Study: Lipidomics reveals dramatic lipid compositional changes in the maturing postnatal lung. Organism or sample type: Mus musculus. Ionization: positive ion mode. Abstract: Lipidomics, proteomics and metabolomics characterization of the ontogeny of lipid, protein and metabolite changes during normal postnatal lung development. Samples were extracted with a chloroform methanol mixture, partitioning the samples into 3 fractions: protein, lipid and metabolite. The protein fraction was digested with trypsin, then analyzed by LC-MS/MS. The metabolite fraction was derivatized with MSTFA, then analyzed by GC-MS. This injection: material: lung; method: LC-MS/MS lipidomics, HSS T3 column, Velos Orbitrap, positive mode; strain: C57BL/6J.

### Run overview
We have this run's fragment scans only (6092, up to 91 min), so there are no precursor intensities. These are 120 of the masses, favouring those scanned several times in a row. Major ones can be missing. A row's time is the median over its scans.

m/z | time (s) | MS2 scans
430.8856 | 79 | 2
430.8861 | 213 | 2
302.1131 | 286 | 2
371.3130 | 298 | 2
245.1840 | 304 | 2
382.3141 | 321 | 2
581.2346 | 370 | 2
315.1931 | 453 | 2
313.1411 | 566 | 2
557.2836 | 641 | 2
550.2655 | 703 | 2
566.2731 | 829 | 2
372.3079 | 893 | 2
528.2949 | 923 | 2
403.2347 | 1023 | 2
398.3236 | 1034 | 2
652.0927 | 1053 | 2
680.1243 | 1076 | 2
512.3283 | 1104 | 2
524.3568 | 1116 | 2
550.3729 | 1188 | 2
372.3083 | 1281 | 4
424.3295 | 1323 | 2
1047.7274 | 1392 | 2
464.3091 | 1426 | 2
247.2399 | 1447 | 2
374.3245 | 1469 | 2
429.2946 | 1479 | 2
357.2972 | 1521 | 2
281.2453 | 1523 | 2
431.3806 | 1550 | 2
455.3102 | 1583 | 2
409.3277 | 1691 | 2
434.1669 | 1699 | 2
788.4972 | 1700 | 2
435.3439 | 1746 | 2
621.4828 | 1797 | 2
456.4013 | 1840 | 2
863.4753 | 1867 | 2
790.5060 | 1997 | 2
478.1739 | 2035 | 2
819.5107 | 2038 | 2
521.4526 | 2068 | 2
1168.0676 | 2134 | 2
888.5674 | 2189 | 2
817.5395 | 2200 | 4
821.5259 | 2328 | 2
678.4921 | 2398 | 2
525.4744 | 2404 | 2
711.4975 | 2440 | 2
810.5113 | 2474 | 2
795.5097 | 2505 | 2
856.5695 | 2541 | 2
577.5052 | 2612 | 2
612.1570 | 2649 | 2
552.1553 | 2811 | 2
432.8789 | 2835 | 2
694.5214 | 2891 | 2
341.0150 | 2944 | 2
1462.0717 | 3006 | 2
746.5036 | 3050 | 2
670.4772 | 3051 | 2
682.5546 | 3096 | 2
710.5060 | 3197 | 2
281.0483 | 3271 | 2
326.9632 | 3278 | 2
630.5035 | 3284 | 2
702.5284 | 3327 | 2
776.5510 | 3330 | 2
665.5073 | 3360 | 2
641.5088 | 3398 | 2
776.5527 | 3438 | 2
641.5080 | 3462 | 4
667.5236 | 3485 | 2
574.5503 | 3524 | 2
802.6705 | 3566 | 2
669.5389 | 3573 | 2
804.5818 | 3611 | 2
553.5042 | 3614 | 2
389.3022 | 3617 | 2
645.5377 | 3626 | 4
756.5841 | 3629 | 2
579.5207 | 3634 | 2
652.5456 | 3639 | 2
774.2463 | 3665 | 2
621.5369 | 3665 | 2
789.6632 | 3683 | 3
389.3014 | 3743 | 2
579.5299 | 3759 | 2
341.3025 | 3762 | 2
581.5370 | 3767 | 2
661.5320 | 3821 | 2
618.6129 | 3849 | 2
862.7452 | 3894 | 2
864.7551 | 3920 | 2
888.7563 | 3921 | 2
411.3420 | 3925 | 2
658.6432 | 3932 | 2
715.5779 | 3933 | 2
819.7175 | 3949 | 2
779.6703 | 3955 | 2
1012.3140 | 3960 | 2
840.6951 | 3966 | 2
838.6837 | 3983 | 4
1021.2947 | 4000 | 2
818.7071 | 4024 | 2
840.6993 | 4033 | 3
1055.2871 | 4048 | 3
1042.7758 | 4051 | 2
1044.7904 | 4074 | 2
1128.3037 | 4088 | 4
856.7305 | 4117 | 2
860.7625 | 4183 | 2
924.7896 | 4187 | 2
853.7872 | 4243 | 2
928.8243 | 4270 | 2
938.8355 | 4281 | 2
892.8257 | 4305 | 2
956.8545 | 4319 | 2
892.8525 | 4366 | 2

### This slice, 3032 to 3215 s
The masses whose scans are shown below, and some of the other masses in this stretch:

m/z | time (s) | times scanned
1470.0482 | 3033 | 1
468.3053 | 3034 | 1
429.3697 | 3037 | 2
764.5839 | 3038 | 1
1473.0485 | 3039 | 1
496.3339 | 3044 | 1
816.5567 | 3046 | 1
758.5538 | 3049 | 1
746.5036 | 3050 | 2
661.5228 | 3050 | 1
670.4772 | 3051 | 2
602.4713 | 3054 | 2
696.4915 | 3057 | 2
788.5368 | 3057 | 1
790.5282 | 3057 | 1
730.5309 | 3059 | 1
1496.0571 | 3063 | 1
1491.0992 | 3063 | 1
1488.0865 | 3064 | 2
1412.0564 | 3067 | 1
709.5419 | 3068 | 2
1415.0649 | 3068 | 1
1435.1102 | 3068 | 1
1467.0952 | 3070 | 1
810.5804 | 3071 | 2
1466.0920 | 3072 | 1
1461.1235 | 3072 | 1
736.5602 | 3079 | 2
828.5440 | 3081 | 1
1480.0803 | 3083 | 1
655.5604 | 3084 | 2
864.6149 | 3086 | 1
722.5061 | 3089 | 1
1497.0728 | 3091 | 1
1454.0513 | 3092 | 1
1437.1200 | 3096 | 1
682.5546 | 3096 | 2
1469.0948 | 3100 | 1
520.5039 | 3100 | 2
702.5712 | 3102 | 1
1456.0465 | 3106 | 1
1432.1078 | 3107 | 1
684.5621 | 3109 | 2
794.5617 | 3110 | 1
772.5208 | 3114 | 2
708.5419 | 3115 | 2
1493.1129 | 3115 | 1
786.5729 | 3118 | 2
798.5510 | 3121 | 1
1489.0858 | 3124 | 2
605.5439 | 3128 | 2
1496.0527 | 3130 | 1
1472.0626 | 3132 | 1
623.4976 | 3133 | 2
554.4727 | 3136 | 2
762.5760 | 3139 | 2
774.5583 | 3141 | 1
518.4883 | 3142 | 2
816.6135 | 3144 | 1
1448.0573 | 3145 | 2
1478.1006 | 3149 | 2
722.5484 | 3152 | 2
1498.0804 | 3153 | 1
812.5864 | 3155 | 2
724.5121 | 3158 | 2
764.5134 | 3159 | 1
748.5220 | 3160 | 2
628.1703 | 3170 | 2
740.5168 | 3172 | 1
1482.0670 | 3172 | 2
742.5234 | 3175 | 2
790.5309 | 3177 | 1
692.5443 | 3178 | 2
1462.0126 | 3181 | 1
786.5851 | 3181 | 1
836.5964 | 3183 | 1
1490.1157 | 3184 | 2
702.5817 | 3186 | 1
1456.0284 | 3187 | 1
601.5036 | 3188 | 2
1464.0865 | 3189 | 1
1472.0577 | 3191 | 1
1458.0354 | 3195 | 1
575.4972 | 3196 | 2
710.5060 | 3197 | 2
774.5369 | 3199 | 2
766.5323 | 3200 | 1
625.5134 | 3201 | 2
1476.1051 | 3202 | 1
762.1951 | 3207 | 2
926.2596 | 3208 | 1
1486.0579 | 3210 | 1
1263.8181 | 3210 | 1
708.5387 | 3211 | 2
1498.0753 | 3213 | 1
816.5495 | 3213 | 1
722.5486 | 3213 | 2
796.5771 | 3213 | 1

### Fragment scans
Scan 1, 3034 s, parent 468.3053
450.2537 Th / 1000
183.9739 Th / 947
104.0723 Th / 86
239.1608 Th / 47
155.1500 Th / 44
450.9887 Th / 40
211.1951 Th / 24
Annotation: Best ion formula, uncertain: C22H47NO7P+. This scan alone may not settle the call. Much of the strong signal is not assigned to this ion.

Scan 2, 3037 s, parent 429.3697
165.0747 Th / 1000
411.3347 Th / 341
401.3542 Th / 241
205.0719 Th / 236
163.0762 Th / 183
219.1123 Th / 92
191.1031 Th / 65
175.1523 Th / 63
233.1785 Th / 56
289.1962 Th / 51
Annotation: The ion is C29H49O2+. This scan alone may not settle the call. Much of the strong signal is not assigned to this ion.

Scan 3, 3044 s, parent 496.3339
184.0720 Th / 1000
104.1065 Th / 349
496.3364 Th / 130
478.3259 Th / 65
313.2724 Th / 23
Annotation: Fragments are those of a lysophosphatidylcholine. Mass fits LPC 16:0, C24H50NO7P, as [M+H]+.
Peak formulas, by exact mass: 104.1065: C5H14NO+; 184.0720: C5H15NO4P+; 478.3259: C24H49NO6P+ loss of H2O; 496.3364: C24H51NO7P+ precursor

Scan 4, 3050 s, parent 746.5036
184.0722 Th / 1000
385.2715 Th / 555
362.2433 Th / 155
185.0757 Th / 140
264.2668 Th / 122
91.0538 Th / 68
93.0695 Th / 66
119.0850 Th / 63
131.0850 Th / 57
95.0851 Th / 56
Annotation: Level 4: C43H73NO7P+.
Peak formulas, by exact mass: 91.0538: C7H7+; 93.0695: C7H9+; 95.0851: C7H11+; 119.0850: C9H11+; 131.0850: C10H11+; 184.0722: C5H15NO4P+; 264.2668: C18H34N+; 362.2433: C18H37NO4P+; 385.2715: C25H37O3+

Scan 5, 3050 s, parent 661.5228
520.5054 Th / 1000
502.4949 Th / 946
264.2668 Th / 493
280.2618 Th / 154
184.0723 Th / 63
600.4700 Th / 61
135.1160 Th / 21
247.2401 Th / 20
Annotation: The ion is C36H74N2O6P+. Confidence 1.00. Class: Organic phosphoric acids and derivatives.
Peak formulas, by exact mass: 184.0723: C5H15NO4P+; 264.2668: C18H34N+; 280.2618: C18H34NO+; 502.4949: C34H64NO+; 520.5054: C34H66NO2+; 600.4700: C34H67NO5P+ loss of C2H7NO

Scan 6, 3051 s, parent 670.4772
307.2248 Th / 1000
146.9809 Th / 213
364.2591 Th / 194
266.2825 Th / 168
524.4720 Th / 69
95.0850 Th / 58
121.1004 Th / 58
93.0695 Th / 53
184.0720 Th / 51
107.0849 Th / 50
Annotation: The ion is C37H69NO7P+. Confidence 1.00. Class: Glycerophospholipids.
Peak formulas, by exact mass: 93.0695: C7H9+; 95.0850: C7H11+; 107.0849: C8H11+; 121.1004: C9H13+; 184.0720: C5H15NO4P+; 266.2825: C18H36N+; 307.2248: C19H31O3+; 364.2591: C18H39NO4P+

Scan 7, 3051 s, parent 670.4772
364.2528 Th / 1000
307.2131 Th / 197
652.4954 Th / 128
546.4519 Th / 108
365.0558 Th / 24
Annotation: The ion is C37H69NO7P+. This scan alone may not settle the call.

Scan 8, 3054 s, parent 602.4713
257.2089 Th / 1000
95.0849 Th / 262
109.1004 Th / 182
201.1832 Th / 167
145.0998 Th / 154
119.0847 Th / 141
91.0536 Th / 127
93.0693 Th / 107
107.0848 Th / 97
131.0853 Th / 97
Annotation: Best ion formula, uncertain: C37H64NO5+.
Peak formulas, by exact mass: 91.0536: C7H7+; 93.0693: C7H9+; 95.0849: C7H11+; 107.0848: C8H11+; 109.1004: C8H13+; 119.0847: C9H11+; 131.0853: C10H11+; 145.0998: C11H13+; 201.1832: C12H25O2+; 257.2089: C15H29O3+

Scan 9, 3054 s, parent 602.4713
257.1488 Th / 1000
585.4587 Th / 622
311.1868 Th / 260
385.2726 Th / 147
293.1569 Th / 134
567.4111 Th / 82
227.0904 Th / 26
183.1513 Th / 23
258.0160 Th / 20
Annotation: The ion is C37H64NO5+. This scan alone may not settle the call. Much of the strong signal is not assigned to this ion.

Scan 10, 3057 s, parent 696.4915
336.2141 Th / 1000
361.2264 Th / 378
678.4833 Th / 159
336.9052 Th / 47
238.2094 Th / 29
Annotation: Ion C39H71NO7P+, likely [M+H]+ of C39H70NO7P; structure open. Confidence 0.93. Class: Glycerophospholipids. This scan alone may not settle the call.
Peak formulas, by exact mass: 336.2141: C19H30NO4+; 678.4833: C39H69NO6P+ loss of H2O

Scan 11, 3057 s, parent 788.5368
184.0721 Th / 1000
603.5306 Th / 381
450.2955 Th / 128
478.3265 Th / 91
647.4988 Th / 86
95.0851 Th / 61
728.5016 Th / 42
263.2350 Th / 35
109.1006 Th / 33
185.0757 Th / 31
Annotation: Level 3: PS 36:2 | C42H78NO10P | [M+H]+.
Peak formulas, by exact mass: 95.0851: C7H11+; 450.2955: C22H45NO6P+; 478.3265: C24H49NO6P+; 603.5306: C39H71O4+; 647.4988: C36H72O7P+

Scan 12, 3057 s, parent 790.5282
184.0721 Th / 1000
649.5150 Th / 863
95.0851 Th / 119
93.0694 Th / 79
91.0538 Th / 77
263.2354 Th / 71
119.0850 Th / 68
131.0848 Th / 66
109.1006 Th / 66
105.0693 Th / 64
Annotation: The ion is C45H77NO8P+. Confidence 1.00. Class: Glycerophospholipids.
Peak formulas, by exact mass: 91.0538: C7H7+; 93.0694: C7H9+; 95.0851: C7H11+; 105.0693: C8H9+; 109.1006: C8H13+; 119.0850: C9H11+; 131.0848: C10H11+; 184.0721: C5H15NO4P+; 263.2354: C18H31O+; 649.5150: C43H69O4+

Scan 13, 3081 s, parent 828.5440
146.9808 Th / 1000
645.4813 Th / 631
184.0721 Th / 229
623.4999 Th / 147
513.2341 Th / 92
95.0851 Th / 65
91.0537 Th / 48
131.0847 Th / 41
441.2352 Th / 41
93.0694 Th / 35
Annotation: [M+Na]+ of PC 38:6, C46H80NO8P. Confidence 0.92.
Peak formulas, by exact mass: 91.0537: C7H7+; 95.0851: C7H11+; 131.0847: C10H11+; 146.9808: C2H5NaO4P+; 441.2352: C21H39NaO6P+; 513.2341: C27H39NaO6P+

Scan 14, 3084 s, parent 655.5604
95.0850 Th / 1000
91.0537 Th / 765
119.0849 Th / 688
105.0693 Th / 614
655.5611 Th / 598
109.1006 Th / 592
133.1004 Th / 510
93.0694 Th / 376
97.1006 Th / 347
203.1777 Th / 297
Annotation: Ion C43H75O4+, likely [M+H-H2O]+ of C43H76O5; structure open. Confidence 0.97. Class: Glycerolipids.
Peak formulas, by exact mass: 91.0537: C7H7+; 93.0694: C7H9+; 95.0850: C7H11+; 97.1006: C7H13+; 105.0693: C8H9+; 109.1006: C8H13+; 119.0849: C9H11+; 133.1004: C10H13+; 203.1777: C15H23+; 655.5611: C43H75O4+ precursor

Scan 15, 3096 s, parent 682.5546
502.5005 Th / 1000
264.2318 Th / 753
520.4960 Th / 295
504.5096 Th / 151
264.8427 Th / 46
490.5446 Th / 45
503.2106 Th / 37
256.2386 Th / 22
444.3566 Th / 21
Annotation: Likely inorganic or metal-containing ion. Confidence 0.80.

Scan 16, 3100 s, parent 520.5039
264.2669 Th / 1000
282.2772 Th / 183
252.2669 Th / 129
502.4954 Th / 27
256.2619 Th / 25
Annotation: Level 3: Cer 18:1;O2/16:0 | C34H67NO3 | [M+H-H2O]+.
Peak formulas, by exact mass: 252.2669: C17H34N+; 264.2669: C18H34N+; 282.2772: C18H36NO+

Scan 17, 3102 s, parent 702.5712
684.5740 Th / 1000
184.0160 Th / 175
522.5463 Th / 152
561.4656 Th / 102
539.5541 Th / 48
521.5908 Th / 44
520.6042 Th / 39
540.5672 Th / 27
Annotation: Best ion formula, uncertain: C40H81NO6P+. This scan alone may not settle the call.

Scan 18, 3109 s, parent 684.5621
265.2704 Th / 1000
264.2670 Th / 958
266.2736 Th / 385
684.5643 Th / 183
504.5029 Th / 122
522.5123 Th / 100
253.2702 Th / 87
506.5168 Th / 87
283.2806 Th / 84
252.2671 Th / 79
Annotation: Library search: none. No confident formula. Mass differences fit C6H10O5 to 522.5123, C6H12O6 to 504.5029.

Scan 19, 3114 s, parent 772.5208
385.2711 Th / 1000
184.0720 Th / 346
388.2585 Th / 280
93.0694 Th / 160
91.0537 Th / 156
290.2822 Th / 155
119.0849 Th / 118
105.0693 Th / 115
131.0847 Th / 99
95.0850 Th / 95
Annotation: The ion is C45H75NO7P+. Confidence 0.99. Class: Glycerophospholipids.
Peak formulas, by exact mass: 91.0537: C7H7+; 93.0694: C7H9+; 95.0850: C7H11+; 105.0693: C8H9+; 119.0849: C9H11+; 131.0847: C10H11+; 184.0720: C5H15NO4P+; 290.2822: C20H36N+; 385.2711: C25H37O3+; 388.2585: C20H39NO4P+

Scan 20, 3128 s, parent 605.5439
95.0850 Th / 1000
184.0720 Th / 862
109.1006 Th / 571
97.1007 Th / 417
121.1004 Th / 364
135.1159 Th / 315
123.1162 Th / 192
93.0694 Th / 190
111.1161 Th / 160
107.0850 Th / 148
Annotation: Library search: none. No confident formula. By mass alone: 135.1159 C10H15+, 123.1162 C9H15+, 121.1004 C9H13+, 111.1161 C8H15+, 109.1006 C8H13+, 107.0850 C8H11+, 97.1007 C7H13+, 95.0850 C7H11+, 93.0694 C7H9+.

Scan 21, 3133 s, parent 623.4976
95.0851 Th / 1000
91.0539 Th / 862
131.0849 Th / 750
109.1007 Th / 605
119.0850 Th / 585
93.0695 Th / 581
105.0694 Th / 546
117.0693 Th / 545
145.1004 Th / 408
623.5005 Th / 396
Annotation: Ion C41H67O4+, likely [M+H-H2O]+ of C41H68O5; structure open. Confidence 0.96. Class: Glycerolipids.
Peak formulas, by exact mass: 91.0539: C7H7+; 93.0695: C7H9+; 95.0851: C7H11+; 105.0694: C8H9+; 109.1007: C8H13+; 117.0693: C9H9+; 119.0850: C9H11+; 131.0849: C10H11+; 145.1004: C11H13+; 623.5005: C41H67O4+ precursor

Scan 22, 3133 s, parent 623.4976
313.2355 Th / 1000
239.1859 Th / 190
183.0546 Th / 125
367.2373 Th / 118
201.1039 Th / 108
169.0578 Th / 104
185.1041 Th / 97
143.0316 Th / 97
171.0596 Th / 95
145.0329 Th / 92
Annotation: Ion C41H67O4+, likely [M+H-H2O]+ of C41H68O5; structure open. Confidence 0.90. Class: Glycerolipids. This scan alone may not settle the call.
Peak formulas, by exact mass: 313.2355: C18H33O4+

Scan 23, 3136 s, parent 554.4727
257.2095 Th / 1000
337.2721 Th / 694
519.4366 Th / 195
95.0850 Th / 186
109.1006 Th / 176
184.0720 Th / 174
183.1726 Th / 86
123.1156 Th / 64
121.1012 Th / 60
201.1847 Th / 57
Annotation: The fragments point to diacylglycerol: DG 12:0_18:2, C33H60O5, [M+NH4]+.
Peak formulas, by exact mass: 95.0850: C7H11+; 109.1006: C8H13+; 121.1012: C9H13+; 123.1156: C9H15+; 183.1726: C12H23O+; 201.1847: C12H25O2+; 257.2095: C15H29O3+; 337.2721: C21H37O3+; 519.4366: C33H59O4+ loss of H2O + NH3

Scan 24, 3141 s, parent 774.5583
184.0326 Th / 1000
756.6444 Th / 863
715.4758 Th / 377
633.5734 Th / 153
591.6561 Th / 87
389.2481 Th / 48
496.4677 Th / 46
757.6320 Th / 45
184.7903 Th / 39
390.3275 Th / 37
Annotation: Best ion formula, uncertain: C42H81NO9P+.

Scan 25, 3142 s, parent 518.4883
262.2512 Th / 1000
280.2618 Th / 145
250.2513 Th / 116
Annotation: The ion is C34H64NO2+. Confidence 1.00.
Peak formulas, by exact mass: 250.2513: C17H32N+; 262.2512: C18H32N+; 280.2618: C18H34NO+

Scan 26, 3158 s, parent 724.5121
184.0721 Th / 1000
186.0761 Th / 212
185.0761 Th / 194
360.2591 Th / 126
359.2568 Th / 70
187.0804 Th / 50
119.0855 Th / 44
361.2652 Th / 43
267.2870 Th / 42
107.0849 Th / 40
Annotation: Best ion formula, uncertain: C41H73NO7P+. What was isolated is the M+2 isotope of that ion. Confidence 0.73.

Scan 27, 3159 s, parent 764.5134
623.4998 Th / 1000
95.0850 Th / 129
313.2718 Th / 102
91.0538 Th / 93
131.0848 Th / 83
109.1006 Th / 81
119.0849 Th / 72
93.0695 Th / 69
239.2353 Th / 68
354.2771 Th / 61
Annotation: The ion is C43H75NO8P+. Confidence 1.00.
Peak formulas, by exact mass: 91.0538: C7H7+; 93.0695: C7H9+; 95.0850: C7H11+; 109.1006: C8H13+; 119.0849: C9H11+; 131.0848: C10H11+; 239.2353: C16H31O+; 313.2718: C19H37O3+; 354.2771: C24H36NO+; 623.4998: C41H67O4+

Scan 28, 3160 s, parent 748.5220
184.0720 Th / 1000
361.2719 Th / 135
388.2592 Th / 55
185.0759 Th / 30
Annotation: Best ion formula, uncertain: C43H75NO7P+. Confidence 0.86. Class: Glycerophospholipids.
Peak formulas, by exact mass: 184.0720: C5H15NO4P+; 361.2719: C23H37O3+; 388.2592: C20H39NO4P+

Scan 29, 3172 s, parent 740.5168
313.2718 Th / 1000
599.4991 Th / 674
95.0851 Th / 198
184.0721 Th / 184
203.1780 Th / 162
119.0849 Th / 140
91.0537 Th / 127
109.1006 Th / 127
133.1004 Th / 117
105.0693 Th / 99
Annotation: The ion is C41H75NO8P+. Confidence 1.00. Class: Glycerophospholipids.
Peak formulas, by exact mass: 91.0537: C7H7+; 95.0851: C7H11+; 105.0693: C8H9+; 109.1006: C8H13+; 119.0849: C9H11+; 133.1004: C10H13+; 184.0721: C5H15NO4P+; 203.1780: C15H23+; 313.2718: C19H37O3+; 599.4991: C39H67O4+

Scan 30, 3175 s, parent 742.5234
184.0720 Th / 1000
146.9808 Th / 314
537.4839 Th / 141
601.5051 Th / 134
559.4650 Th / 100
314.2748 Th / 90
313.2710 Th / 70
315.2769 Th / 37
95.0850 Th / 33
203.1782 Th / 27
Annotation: The ion is C41H75NO8P+. Confidence 0.90. Class: Glycerophospholipids. What was isolated is the M+2 isotope of that ion.

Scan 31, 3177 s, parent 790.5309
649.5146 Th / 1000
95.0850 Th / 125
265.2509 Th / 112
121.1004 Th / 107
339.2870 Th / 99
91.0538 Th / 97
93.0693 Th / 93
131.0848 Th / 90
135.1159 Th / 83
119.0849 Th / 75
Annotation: The ion is C45H77NO8P+. Confidence 1.00. Class: Glycerophospholipids.
Peak formulas, by exact mass: 91.0538: C7H7+; 93.0693: C7H9+; 95.0850: C7H11+; 119.0849: C9H11+; 121.1004: C9H13+; 131.0848: C10H11+; 135.1159: C10H15+; 265.2509: C18H33O+; 339.2870: C21H39O3+; 649.5146: C43H69O4+

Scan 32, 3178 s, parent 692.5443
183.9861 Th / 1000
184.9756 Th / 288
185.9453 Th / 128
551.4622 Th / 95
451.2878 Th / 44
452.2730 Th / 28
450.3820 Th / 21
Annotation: Likely inorganic or metal-containing ion. Confidence 0.65.

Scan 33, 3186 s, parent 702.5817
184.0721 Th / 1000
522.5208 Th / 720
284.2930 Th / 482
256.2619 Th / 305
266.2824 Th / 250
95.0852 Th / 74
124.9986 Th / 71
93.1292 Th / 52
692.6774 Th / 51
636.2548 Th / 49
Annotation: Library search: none. No confident formula. Mass differences fit C6H12O6 to 522.5208. By mass alone: 95.0852 C7H11+.

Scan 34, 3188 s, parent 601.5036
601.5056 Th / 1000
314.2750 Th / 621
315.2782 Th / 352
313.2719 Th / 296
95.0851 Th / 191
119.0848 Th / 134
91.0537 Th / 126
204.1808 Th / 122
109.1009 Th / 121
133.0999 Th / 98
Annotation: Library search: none. No confident formula. By mass alone: 133.0999 C10H13+, 119.0848 C9H11+, 109.1009 C8H13+, 95.0851 C7H11+, 91.0537 C7H7+.

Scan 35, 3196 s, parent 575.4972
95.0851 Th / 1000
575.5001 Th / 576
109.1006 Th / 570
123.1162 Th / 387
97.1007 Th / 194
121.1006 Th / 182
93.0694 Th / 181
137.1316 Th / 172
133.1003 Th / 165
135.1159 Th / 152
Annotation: Best ion formula, uncertain: C37H67O4+. Confidence 0.56.
Peak formulas, by exact mass: 93.0694: C7H9+; 95.0851: C7H11+; 97.1007: C7H13+; 109.1006: C8H13+; 121.1006: C9H13+; 123.1162: C9H15+; 133.1003: C10H13+; 135.1159: C10H15+; 137.1316: C10H17+; 575.5001: C37H67O4+ precursor

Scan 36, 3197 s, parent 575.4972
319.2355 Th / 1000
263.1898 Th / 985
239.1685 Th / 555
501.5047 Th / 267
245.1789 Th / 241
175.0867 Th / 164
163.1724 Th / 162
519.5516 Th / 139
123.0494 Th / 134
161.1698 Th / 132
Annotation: The ion is C37H67O4+. This scan alone may not settle the call. Much of the strong signal is not assigned to this ion.

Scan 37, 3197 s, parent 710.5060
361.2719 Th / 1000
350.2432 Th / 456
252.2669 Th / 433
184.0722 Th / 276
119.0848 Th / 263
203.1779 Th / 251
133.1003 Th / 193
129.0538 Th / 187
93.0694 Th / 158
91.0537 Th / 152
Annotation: The ion is C40H73NO7P+. Confidence 1.00. Class: Glycerophospholipids.
Peak formulas, by exact mass: 91.0537: C7H7+; 93.0694: C7H9+; 119.0848: C9H11+; 129.0538: C6H9O3+; 133.1003: C10H13+; 184.0722: C5H15NO4P+; 203.1779: C15H23+; 252.2669: C17H34N+; 350.2432: C17H37NO4P+; 361.2719: C23H37O3+

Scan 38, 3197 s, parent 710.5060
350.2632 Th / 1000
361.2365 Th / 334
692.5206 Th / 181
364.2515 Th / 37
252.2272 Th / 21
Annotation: The ion is C40H73NO7P+. This scan alone may not settle the call.

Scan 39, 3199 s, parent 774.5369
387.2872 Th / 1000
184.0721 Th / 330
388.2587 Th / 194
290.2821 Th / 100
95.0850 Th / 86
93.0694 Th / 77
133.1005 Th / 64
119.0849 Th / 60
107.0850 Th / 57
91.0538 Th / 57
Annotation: The ion is C45H77NO7P+. Confidence 1.00. Class: Glycerophospholipids.
Peak formulas, by exact mass: 91.0538: C7H7+; 93.0694: C7H9+; 95.0850: C7H11+; 107.0850: C8H11+; 119.0849: C9H11+; 133.1005: C10H13+; 184.0721: C5H15NO4P+; 290.2821: C20H36N+; 387.2872: C25H39O3+; 388.2587: C20H39NO4P+

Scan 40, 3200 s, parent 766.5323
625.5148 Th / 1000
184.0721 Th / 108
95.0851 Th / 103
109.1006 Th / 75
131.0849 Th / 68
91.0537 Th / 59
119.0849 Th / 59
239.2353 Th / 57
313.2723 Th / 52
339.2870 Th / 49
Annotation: The ion is C43H77NO8P+. Confidence 0.99. Class: Glycerophospholipids.
Peak formulas, by exact mass: 91.0537: C7H7+; 95.0851: C7H11+; 109.1006: C8H13+; 119.0849: C9H11+; 131.0849: C10H11+; 184.0721: C5H15NO4P+; 239.2353: C16H31O+; 313.2723: C19H37O3+; 339.2870: C21H39O3+; 625.5148: C41H69O4+

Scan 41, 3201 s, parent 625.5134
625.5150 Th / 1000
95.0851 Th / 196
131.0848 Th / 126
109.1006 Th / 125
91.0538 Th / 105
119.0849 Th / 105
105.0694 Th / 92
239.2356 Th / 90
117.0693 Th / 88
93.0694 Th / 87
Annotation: The ion is C41H69O4+. Confidence 0.98. Class: Glycerolipids.
Peak formulas, by exact mass: 91.0538: C7H7+; 93.0694: C7H9+; 95.0851: C7H11+; 105.0694: C8H9+; 109.1006: C8H13+; 117.0693: C9H9+; 119.0849: C9H11+; 131.0848: C10H11+; 239.2356: C16H31O+; 625.5150: C41H69O4+ precursor

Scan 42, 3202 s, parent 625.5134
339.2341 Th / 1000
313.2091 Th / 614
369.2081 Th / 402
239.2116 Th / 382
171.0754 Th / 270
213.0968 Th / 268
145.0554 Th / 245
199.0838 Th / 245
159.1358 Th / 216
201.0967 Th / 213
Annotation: The ion is C41H69O4+. This scan alone may not settle the call. Much of the strong signal is not assigned to this ion.

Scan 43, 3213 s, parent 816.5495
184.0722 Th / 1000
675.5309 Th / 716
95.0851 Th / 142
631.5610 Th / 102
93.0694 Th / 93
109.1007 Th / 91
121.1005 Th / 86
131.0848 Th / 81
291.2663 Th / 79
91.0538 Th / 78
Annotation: The ion is C47H79NO8P+. Confidence 0.92. Class: Glycerophospholipids.
Peak formulas, by exact mass: 91.0538: C7H7+; 93.0694: C7H9+; 95.0851: C7H11+; 109.1007: C8H13+; 121.1005: C9H13+; 131.0848: C10H11+; 184.0722: C5H15NO4P+; 291.2663: C20H35O+; 631.5610: C41H75O4+; 675.5309: C45H71O4+

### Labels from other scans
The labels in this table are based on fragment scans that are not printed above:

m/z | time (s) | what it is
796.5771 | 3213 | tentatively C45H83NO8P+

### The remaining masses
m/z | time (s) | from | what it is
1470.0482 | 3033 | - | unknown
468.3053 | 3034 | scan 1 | tentatively C22H47NO7P+ (the spectrum may be mixed)
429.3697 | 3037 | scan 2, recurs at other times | probably C29H49O2+ (the spectrum may be mixed) (perhaps background, or a peak's tail)
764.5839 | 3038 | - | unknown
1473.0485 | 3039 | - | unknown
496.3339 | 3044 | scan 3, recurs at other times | LPC 16:0, C24H50NO7P [M+H]+ (perhaps background, or a peak's tail)
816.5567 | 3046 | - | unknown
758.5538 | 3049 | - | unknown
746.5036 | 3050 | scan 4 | C43H73NO7P+
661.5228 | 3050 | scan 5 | C36H74N2O6P+
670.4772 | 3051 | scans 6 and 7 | C37H69NO7P+
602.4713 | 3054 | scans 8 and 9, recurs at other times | tentatively C37H64NO5+ (perhaps background, or a peak's tail)
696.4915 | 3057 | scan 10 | probably C39H70NO7P [M+H]+
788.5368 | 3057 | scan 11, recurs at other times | PS 36:2, C42H78NO10P [M+H]+ (perhaps background, or a peak's tail)
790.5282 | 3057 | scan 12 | C45H77NO8P+
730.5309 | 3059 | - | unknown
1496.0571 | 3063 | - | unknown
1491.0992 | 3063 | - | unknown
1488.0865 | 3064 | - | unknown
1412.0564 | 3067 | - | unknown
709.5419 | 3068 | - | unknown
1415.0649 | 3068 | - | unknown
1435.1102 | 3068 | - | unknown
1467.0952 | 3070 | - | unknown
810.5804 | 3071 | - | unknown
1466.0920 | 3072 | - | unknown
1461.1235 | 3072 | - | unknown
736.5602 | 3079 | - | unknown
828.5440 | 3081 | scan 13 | PC 38:6, C46H80NO8P [M+Na]+
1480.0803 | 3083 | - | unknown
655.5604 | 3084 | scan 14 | probably C43H76O5 [M+H-H2O]+
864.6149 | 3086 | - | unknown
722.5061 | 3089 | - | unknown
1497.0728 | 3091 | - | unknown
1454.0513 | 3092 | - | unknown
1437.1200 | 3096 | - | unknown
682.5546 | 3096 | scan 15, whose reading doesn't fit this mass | unknown
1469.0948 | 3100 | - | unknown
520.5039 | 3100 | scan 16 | Cer 18:1;O2/16:0, C34H67NO3 [M+H-H2O]+
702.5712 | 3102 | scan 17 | tentatively C40H81NO6P+
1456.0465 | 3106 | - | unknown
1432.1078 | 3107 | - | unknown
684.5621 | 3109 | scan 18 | unknown
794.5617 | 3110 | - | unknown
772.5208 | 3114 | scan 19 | C45H75NO7P+
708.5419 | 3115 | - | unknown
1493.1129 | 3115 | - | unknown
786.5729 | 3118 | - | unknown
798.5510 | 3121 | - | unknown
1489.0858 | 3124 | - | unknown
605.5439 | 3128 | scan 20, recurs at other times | unknown (perhaps background, or a peak's tail)
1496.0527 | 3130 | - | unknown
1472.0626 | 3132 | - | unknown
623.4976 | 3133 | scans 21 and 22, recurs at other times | probably C41H68O5 [M+H-H2O]+ (perhaps background, or a peak's tail)
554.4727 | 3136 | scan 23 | DG 12:0_18:2, C33H60O5 [M+NH4]+
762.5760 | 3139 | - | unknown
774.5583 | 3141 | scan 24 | tentatively C42H81NO9P+
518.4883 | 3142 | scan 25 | C34H64NO2+
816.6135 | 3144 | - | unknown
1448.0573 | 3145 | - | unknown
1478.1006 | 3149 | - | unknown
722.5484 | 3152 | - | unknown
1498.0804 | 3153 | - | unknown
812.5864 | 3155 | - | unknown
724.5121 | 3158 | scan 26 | perhaps an isotope peak of C41H73NO7P+
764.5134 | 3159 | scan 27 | C43H75NO8P+
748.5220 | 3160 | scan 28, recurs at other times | tentatively C43H75NO7P+ (perhaps background, or a peak's tail)
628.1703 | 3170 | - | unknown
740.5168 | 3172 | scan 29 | C41H75NO8P+
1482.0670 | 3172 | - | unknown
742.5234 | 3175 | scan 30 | perhaps an isotope peak of C41H75NO8P+
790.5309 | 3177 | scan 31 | C45H77NO8P+
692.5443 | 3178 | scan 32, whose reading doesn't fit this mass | unknown
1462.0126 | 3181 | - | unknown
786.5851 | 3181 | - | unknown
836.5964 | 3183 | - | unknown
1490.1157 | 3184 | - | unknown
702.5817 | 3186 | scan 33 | unknown
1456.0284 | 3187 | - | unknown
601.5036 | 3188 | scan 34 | unknown
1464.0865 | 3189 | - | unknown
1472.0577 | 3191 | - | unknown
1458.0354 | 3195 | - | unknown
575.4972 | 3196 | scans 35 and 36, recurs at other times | tentatively C37H67O4+ (perhaps background, or a peak's tail)
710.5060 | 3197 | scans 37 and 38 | C40H73NO7P+
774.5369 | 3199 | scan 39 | C45H77NO7P+
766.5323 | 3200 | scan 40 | C43H77NO8P+
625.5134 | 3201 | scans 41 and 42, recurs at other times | C41H69O4+ (perhaps background, or a peak's tail)
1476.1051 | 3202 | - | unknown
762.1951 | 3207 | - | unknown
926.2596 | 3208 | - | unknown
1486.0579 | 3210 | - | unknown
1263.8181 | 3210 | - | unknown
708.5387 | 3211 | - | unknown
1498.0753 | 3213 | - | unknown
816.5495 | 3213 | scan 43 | C47H79NO8P+
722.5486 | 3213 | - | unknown